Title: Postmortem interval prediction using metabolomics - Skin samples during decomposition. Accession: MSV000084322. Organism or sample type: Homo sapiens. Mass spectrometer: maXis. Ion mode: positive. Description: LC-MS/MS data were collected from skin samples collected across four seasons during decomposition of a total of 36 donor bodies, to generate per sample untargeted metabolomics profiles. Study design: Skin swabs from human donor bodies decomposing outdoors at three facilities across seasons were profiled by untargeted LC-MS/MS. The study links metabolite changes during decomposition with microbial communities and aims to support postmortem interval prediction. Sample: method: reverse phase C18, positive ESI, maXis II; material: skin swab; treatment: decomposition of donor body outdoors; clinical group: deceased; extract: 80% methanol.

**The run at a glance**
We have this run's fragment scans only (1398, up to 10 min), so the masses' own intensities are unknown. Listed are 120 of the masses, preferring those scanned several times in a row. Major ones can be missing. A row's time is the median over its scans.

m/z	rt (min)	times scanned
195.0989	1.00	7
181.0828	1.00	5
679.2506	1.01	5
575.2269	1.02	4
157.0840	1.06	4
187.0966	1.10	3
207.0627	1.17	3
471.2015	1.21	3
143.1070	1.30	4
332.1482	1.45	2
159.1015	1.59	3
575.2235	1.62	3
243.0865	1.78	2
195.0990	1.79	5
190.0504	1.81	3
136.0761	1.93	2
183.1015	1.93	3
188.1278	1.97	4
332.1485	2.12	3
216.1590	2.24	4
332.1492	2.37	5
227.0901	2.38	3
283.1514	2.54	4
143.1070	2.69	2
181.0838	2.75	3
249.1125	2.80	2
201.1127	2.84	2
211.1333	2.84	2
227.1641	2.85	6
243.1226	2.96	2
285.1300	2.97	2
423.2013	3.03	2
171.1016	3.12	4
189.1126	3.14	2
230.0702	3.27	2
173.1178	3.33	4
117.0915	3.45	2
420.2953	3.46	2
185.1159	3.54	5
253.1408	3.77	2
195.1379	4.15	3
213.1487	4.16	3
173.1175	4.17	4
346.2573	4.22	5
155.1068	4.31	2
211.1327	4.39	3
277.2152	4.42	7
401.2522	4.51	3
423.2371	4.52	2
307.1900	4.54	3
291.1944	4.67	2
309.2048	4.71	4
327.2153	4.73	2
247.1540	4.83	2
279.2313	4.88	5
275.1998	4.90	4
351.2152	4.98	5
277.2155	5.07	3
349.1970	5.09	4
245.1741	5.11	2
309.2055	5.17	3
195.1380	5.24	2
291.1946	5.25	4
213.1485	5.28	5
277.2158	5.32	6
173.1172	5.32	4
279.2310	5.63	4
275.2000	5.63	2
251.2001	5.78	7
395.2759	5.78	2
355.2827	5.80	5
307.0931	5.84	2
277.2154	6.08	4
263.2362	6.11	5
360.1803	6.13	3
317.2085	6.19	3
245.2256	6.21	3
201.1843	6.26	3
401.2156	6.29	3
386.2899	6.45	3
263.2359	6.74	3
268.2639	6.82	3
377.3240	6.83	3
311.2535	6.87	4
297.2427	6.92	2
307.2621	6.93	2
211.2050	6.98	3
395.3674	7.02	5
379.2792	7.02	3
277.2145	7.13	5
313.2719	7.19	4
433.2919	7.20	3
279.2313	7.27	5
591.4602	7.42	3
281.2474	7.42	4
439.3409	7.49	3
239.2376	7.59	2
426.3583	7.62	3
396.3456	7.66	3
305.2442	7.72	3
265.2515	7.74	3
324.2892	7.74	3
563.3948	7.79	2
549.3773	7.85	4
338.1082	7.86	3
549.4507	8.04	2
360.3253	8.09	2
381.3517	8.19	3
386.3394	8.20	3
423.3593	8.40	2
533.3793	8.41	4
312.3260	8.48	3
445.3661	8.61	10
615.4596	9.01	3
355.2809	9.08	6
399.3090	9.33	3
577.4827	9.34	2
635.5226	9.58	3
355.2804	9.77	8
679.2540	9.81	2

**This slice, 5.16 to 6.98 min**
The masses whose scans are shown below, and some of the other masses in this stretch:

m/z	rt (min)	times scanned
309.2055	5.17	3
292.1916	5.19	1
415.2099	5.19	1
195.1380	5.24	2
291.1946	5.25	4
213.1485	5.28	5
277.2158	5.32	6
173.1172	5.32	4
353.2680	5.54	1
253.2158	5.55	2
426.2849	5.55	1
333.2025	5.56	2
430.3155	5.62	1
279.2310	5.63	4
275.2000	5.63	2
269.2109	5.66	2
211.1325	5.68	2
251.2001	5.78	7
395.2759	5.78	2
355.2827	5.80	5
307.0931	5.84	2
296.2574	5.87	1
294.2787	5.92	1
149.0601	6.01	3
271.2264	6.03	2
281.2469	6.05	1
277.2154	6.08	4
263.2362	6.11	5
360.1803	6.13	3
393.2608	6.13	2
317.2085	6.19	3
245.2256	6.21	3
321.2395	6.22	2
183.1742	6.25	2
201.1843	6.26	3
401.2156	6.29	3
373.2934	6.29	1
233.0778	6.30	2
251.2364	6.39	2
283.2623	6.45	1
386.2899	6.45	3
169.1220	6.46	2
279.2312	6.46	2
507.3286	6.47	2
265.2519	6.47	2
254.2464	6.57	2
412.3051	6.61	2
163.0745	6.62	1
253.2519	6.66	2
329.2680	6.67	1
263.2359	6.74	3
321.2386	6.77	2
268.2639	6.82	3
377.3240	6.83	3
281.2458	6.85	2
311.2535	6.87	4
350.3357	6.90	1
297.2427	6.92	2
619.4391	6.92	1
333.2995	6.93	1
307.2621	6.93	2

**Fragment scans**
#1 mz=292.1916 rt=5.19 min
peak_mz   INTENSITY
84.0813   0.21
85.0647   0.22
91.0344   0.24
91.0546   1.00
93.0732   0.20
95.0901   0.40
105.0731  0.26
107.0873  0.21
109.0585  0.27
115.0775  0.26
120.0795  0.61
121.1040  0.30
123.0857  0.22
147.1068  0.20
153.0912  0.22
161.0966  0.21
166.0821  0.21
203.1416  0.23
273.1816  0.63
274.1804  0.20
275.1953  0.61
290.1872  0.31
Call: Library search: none. No formula scored well. Losses from the precursor: H2O to 274.1804. Small ions: 107.0873 C8H11+, 84.0813 C5H10N+. Commonly read as 84.0813 (lysine or pipecolate immonium), though other structures fit.

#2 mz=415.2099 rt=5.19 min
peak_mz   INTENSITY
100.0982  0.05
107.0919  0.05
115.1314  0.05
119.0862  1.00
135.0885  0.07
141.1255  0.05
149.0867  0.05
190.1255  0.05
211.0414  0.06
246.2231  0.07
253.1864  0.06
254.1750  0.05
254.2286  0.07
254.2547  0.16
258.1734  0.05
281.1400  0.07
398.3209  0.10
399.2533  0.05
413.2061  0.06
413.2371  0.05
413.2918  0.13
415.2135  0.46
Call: C24H31O6+; most likely C24H30O6 as [M+H]+. No structure assigned. This scan alone may not settle the call.
Assigned peaks: m/z 415.2135 precursor | m/z 281.1400 C15H21O5+ (loss of C9H10O) | m/z 211.0414 C13H7O3+ | m/z 119.0862 C9H11+

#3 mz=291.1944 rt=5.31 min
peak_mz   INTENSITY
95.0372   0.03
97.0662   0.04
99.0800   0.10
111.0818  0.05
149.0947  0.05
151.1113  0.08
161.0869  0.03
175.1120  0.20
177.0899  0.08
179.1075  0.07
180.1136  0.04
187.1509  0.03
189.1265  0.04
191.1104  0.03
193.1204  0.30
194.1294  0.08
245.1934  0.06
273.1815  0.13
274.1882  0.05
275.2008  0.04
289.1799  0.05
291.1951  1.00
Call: Composition C18H27O3+; not identified further.
Assigned peaks: m/z 291.1951 precursor | m/z 193.1204 C12H17O2+ (loss of C6H10O) | m/z 189.1265 C13H17O+ (loss of C5H10O2) | m/z 179.1075 C11H15O2+ (loss of C7H12O) | m/z 177.0899 C11H13O2+ (loss of C7H14O) | m/z 175.1120 C12H15O+ (loss of C6H12O2) | m/z 151.1113 C10H15O+ (loss of C8H12O2) | m/z 149.0947 C10H13O+ (loss of C8H14O2) | m/z 111.0818 C7H11O+ (loss of C11H16O2) | m/z 99.0800 C6H11O+ (loss of C12H16O2) | m/z 97.0662 C6H9O+ (loss of C12H18O2)

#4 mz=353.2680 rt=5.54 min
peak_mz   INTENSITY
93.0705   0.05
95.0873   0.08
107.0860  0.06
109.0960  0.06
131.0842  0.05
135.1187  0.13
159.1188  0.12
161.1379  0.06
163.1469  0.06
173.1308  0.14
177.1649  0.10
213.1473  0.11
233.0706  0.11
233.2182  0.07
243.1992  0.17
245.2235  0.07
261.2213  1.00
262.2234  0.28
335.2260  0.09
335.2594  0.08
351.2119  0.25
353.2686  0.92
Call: Composition C21H37O4+; not identified further.
Assigned peaks: m/z 353.2686 precursor | m/z 335.2594 C21H35O3+ (loss of H2O) | m/z 261.2213 C18H29O+ (loss of C3H8O3) | m/z 213.1473 C12H21O3+ (loss of C9H16O) | m/z 177.1649 C13H21+ (loss of C8H16O4) | m/z 173.1308 C13H17+ | m/z 163.1469 C12H19+ (loss of C9H18O4) | m/z 135.1187 C10H15+ | m/z 131.0842 C10H11+ | m/z 107.0860 C8H11+ | m/z 95.0873 C7H11+ | m/z 93.0705 C7H9+

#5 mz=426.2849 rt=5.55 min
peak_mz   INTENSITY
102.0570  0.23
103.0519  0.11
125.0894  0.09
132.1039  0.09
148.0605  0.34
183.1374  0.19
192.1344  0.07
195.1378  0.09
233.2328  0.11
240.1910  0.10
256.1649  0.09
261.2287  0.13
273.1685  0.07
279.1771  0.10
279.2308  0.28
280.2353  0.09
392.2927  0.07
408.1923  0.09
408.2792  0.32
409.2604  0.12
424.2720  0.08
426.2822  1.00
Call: Tentative composition C23H40NO6+. This scan alone may not settle the call.

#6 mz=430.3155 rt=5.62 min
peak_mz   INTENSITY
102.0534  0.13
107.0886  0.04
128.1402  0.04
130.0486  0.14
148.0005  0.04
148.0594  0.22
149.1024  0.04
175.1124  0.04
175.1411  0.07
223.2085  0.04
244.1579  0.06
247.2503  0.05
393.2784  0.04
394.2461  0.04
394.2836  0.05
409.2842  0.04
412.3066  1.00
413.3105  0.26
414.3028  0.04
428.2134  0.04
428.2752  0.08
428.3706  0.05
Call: C23H44NO6+; most likely C23H43NO6 as [M+H]+. No structure assigned. Class: Carboxylic acids and derivatives.
Assigned peaks: m/z 412.3066 C23H42NO5+ (loss of H2O) | m/z 175.1124 C12H15O+ | m/z 148.0594 C5H10NO4+ | m/z 130.0486 C5H8NO3+ | m/z 102.0534 C4H8NO2+

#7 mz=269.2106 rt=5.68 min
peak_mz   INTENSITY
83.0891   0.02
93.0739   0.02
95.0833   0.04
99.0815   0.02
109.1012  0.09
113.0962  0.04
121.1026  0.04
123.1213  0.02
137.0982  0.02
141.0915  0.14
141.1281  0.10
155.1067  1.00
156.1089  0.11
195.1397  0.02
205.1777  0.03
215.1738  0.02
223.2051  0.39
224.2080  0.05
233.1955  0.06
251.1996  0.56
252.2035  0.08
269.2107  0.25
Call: Composition C16H29O3+; not identified further.
Assigned peaks: m/z 269.2107 precursor | m/z 251.1996 C16H27O2+ (loss of H2O) | m/z 223.2051 C15H27O+ (loss of CH2O2) | m/z 155.1067 C9H15O2+ (loss of C7H14O) | m/z 141.1281 C9H17O+ (loss of C7H12O2) | m/z 141.0915 C8H13O2+ (loss of C8H16O) | m/z 121.1026 C9H13+ (loss of C7H16O3) | m/z 113.0962 C7H13O+ (loss of C9H16O2) | m/z 109.1012 C8H13+ (loss of C8H16O3)

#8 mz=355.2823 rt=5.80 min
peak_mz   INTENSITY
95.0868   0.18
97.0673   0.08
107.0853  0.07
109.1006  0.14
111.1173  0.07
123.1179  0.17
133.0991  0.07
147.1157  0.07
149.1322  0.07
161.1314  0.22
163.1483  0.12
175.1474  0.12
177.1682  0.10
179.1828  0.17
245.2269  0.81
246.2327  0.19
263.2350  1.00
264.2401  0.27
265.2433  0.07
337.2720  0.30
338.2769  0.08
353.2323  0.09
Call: C21H39O4+; most likely C21H38O4 as [M+H]+. No structure assigned. Class: Fatty Acyls.
Assigned peaks: m/z 337.2720 C21H37O3+ (loss of H2O) | m/z 263.2350 C18H31O+ (loss of C3H8O3) | m/z 245.2269 C18H29+ | m/z 175.1474 C13H19+ | m/z 163.1483 C12H19+ (loss of C9H20O4) | m/z 161.1314 C12H17+ | m/z 149.1322 C11H17+ | m/z 147.1157 C11H15+ | m/z 123.1179 C9H15+ | m/z 111.1173 C8H15+ | m/z 109.1006 C8H13+ | m/z 107.0853 C8H11+ | m/z 95.0868 C7H11+

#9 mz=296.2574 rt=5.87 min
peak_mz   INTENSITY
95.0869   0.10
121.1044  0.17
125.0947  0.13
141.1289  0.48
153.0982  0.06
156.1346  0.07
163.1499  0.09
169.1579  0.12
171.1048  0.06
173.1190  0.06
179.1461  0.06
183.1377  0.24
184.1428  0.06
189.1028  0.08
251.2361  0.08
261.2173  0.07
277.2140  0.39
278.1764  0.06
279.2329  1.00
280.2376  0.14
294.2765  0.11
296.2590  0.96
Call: Tentative composition C18H34NO2+.
Assigned peaks: m/z 296.2590 precursor | m/z 279.2329 C18H31O2+ (loss of NH3) | m/z 251.2361 C17H31O+ (loss of CH3NO) | m/z 183.1377 C11H19O2+ (loss of C7H15N) | m/z 169.1579 C11H21O+ (loss of C7H13NO) | m/z 163.1499 C12H19+ (loss of C6H15NO2) | m/z 141.1289 C9H17O+ (loss of C9H17NO) | m/z 125.0947 C8H13O+ (loss of C10H21NO) | m/z 95.0869 C7H11+

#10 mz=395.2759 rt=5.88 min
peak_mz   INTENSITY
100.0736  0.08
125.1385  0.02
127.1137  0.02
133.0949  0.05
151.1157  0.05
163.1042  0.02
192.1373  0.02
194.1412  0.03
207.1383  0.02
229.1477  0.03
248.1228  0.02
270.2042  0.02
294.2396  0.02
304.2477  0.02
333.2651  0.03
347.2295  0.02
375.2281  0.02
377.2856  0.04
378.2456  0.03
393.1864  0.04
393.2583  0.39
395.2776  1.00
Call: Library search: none. Formula candidates: C18H39N2O7+ 0.11.

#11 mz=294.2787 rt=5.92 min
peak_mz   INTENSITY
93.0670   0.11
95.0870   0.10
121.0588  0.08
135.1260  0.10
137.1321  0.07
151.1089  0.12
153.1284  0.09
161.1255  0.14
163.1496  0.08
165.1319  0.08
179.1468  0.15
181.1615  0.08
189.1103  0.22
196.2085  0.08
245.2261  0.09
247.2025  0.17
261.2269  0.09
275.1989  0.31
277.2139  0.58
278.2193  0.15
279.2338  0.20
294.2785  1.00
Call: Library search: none. No formula scored well. Small ions: 163.1496 C12H19+, 95.0870 C7H11+.

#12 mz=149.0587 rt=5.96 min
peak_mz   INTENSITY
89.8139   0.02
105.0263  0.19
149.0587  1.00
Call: Tentative composition C9H9O2+. May be an in-source fragment.

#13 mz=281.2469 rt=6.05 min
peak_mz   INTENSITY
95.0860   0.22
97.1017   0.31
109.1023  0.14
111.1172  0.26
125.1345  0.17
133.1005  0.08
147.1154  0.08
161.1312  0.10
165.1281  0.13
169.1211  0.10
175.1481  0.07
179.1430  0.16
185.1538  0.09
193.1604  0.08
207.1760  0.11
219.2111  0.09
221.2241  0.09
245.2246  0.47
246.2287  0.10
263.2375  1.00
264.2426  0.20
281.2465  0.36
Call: C18H33O2+; most likely C18H32O2 as [M+H]+. No structure assigned. Class: Fatty Acyls.
Assigned peaks: m/z 281.2465 precursor | m/z 263.2375 C18H31O+ (loss of H2O) | m/z 245.2246 C18H29+ (loss of 2 H2O) | m/z 221.2241 C16H29+ (loss of C2H4O2) | m/z 219.2111 C16H27+ (loss of C2H6O2) | m/z 207.1760 C14H23O+ (loss of C4H10O) | m/z 193.1604 C13H21O+ (loss of C5H12O) | m/z 185.1538 C11H21O2+ (loss of C7H12) | m/z 179.1430 C12H19O+ (loss of C6H14O) | m/z 169.1211 C10H17O2+ (loss of C8H16) | m/z 165.1281 C11H17O+ (loss of C7H16O) | m/z 147.1154 C11H15+ | m/z 133.1005 C10H13+ | m/z 111.1172 C8H15+ (loss of C10H18O2) | m/z 109.1023 C8H13+ (loss of C10H20O2) | m/z 97.1017 C7H13+ (loss of C11H20O2) | m/z 95.0860 C7H11+ (loss of C11H22O2)

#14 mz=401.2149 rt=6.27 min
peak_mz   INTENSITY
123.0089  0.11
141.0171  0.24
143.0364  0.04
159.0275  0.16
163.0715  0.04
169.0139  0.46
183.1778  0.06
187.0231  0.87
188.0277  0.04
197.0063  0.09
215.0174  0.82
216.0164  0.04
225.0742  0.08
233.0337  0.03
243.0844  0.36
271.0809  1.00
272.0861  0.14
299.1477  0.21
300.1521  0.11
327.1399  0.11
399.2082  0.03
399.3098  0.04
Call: C20H33O8+; most likely C20H32O8 as [M+H]+. No structure assigned. Class: Carboxylic acids and derivatives.
Assigned peaks: m/z 299.1477 C15H23O6+ (loss of C5H10O2) | m/z 271.0809 C12H15O7+ (loss of C8H18O) | m/z 243.0844 C11H15O6+ (loss of C9H18O2) | m/z 225.0742 C11H13O5+ (loss of C9H20O3) | m/z 215.0174 C8H7O7+ (loss of C12H26O) | m/z 197.0063 C8H5O6+ | m/z 187.0231 C7H7O6+ | m/z 169.0139 C7H5O5+ | m/z 159.0275 C6H7O5+ | m/z 141.0171 C6H5O4+

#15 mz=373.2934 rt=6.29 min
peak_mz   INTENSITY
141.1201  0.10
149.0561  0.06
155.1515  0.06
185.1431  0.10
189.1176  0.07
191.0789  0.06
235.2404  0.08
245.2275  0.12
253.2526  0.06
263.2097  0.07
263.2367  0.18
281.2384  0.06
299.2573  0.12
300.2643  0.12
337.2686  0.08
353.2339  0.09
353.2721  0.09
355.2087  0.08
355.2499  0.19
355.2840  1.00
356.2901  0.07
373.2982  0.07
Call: Tentative composition C21H41O5+.
Assigned peaks: m/z 373.2982 precursor | m/z 355.2840 C21H39O4+ (loss of H2O) | m/z 299.2573 C18H35O3+ (loss of C3H6O2) | m/z 263.2367 C18H31O+ | m/z 253.2526 C17H33O+ (loss of C4H8O4) | m/z 245.2275 C18H29+ | m/z 235.2404 C17H31+ (loss of C4H10O5)

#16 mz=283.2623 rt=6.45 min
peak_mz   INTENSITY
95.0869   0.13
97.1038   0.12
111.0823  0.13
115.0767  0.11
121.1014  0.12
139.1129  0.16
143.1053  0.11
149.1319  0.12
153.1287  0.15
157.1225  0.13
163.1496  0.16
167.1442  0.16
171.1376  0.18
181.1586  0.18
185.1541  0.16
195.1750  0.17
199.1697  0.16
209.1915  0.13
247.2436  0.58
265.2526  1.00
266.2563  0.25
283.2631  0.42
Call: Composition C18H35O2+; not identified further.
Assigned peaks: m/z 283.2631 precursor | m/z 265.2526 C18H33O+ (loss of H2O) | m/z 247.2436 C18H31+ (loss of 2 H2O) | m/z 209.1915 C14H25O+ (loss of C4H10O) | m/z 199.1697 C12H23O2+ (loss of C6H12) | m/z 195.1750 C13H23O+ (loss of C5H12O) | m/z 185.1541 C11H21O2+ (loss of C7H14) | m/z 181.1586 C12H21O+ (loss of C6H14O) | m/z 171.1376 C10H19O2+ (loss of C8H16) | m/z 167.1442 C11H19O+ (loss of C7H16O) | m/z 157.1225 C9H17O2+ (loss of C9H18) | m/z 153.1287 C10H17O+ (loss of C8H18O) | m/z 149.1319 C11H17+ | m/z 143.1053 C8H15O2+ (loss of C10H20) | m/z 139.1129 C9H15O+ (loss of C9H20O) | m/z 121.1014 C9H13+ | m/z 115.0767 C6H11O2+ (loss of C12H24) | m/z 111.0823 C7H11O+ (loss of C11H24O) | m/z 95.0869 C7H11+ (loss of C11H24O2)

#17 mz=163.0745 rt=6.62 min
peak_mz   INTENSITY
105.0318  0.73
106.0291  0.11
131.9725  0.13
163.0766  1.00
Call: Tentative composition C10H11O2+.
Assigned peaks: m/z 163.0766 precursor | m/z 105.0318 C7H5O+ (loss of C3H6O)
Chance of each structure: Benzoylacetone, CC(=O)CC(=O)c1ccccc1 as [M+H]+ (15%) | Allyl benzoate, C=CCOC(=O)c1ccccc1 as [M+H]+ (9%) | 3-hydroxypropyl benzoate, O=C(OCCCO)c1ccccc1 as [M+H-H2O]+ (8%) | other (68%)

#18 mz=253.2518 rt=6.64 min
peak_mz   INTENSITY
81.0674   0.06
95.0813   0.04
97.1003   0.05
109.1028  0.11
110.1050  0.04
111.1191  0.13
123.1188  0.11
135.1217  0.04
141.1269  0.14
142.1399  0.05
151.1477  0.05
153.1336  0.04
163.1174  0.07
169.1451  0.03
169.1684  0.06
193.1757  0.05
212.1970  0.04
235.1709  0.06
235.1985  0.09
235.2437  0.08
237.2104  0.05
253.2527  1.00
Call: Tentative composition C17H33O+.

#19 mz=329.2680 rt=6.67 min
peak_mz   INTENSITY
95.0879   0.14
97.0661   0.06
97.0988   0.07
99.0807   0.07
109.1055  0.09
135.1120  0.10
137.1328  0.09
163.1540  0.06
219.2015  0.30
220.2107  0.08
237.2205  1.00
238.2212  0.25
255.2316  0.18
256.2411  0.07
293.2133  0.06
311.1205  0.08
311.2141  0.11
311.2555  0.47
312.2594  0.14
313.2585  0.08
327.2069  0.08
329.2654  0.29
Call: C19H37O4+; most likely C19H36O4 as [M+H]+. No structure assigned.
Assigned peaks: m/z 329.2654 precursor | m/z 311.2555 C19H35O3+ (loss of H2O) | m/z 255.2316 C16H31O2+ (loss of C3H6O2) | m/z 237.2205 C16H29O+ (loss of C3H8O3) | m/z 137.1328 C10H17+ (loss of C9H20O4) | m/z 99.0807 C6H11O+ | m/z 97.0661 C6H9O+

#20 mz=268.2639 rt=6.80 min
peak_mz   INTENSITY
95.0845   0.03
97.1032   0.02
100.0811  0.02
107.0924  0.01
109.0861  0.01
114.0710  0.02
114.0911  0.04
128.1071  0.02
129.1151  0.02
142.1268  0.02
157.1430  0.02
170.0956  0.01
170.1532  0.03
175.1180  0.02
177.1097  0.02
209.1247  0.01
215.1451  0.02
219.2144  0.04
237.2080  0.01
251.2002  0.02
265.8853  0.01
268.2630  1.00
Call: Tentative composition C17H34NO+. This scan alone may not settle the call.

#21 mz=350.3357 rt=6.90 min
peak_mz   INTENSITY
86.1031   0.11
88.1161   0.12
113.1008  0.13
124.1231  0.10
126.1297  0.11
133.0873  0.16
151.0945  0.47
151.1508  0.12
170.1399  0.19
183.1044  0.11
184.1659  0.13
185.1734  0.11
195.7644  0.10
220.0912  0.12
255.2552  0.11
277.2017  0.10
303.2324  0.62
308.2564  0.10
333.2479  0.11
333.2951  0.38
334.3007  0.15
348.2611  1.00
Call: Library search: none. No formula scored well.

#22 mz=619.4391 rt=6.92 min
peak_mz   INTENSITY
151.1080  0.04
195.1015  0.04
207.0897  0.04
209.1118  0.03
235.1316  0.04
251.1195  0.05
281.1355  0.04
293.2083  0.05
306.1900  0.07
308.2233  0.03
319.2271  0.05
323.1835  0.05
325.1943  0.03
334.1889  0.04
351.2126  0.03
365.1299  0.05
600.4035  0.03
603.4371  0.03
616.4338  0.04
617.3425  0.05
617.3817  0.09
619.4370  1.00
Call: Tentative composition C31H64NaO10+. This ion alone may not settle the call.

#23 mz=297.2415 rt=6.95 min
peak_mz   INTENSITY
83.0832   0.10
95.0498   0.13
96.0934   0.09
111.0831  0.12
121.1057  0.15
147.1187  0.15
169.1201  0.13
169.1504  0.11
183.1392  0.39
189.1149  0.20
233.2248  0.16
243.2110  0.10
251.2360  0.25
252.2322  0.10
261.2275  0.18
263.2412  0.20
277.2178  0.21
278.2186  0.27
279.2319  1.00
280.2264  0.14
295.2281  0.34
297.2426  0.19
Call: Composition C18H33O3+; not identified further.
Assigned peaks: m/z 297.2426 precursor | m/z 279.2319 C18H31O2+ (loss of H2O) | m/z 251.2360 C17H31O+ (loss of CH2O2) | m/z 243.2110 C18H27+ (loss of 3 H2O) | m/z 233.2248 C17H29+ (loss of CH2O2 + H2O) | m/z 183.1392 C11H19O2+ (loss of C7H14O) | m/z 147.1187 C11H15+ | m/z 95.0498 C6H7O+

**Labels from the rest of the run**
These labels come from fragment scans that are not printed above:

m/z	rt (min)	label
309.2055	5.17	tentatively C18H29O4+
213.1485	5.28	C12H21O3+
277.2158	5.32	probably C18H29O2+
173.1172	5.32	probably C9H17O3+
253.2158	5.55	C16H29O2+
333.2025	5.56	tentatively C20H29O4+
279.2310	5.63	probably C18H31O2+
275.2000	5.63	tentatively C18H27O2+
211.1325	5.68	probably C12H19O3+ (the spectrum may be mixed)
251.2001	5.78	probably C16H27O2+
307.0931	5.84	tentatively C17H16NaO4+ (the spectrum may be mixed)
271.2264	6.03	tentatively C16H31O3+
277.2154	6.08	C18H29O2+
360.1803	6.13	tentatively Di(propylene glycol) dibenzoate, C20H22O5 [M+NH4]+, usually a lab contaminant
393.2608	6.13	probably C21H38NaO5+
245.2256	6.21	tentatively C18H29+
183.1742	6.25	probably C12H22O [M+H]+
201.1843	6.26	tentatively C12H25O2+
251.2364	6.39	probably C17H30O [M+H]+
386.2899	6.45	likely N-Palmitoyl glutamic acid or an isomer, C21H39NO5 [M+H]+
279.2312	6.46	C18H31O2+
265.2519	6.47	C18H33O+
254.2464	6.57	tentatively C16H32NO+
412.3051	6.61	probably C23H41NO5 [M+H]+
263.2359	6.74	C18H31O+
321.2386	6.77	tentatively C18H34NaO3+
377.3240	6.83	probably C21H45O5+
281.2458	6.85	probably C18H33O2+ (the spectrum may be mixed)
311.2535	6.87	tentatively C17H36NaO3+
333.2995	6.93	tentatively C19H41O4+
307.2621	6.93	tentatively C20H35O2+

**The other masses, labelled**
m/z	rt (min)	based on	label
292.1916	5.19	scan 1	unlabelled
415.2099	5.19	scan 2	probably C24H30O6 [M+H]+
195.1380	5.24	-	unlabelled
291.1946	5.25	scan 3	C18H27O3+
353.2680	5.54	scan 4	C21H37O4+
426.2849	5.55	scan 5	tentatively C23H40NO6+
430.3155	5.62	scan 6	probably C23H43NO6 [M+H]+
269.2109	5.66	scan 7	C16H29O3+
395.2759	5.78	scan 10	unlabelled
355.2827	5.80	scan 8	probably C21H38O4 [M+H]+
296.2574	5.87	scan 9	tentatively C18H34NO2+
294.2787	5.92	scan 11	unlabelled
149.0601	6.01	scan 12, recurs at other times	tentatively C9H9O2+ (perhaps background, or a peak's tail)
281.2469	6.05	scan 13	probably C18H32O2 [M+H]+
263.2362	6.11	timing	probably [M+H-H2O]+ of the molecule that gives 281.2469 (C18H32O2)
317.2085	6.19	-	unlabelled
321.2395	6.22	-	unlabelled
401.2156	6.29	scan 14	probably C20H32O8 [M+H]+
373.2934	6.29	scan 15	tentatively C21H41O5+
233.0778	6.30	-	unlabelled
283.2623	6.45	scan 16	C18H35O2+
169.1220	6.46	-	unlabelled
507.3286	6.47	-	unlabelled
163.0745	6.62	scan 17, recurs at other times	tentatively C10H11O2+ (perhaps background, or a peak's tail)
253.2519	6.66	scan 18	tentatively C17H33O+
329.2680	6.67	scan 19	probably C19H36O4 [M+H]+
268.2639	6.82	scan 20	tentatively C17H34NO+
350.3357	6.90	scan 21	unlabelled
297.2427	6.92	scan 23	C18H33O3+
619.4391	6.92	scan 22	tentatively C31H64NaO10+

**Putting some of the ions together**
- At 6.05 min, 2 masses probably come from one molecule, C18H32O2: 281.2469 [M+H]+ and 263.2362 [M+H-H2O]+.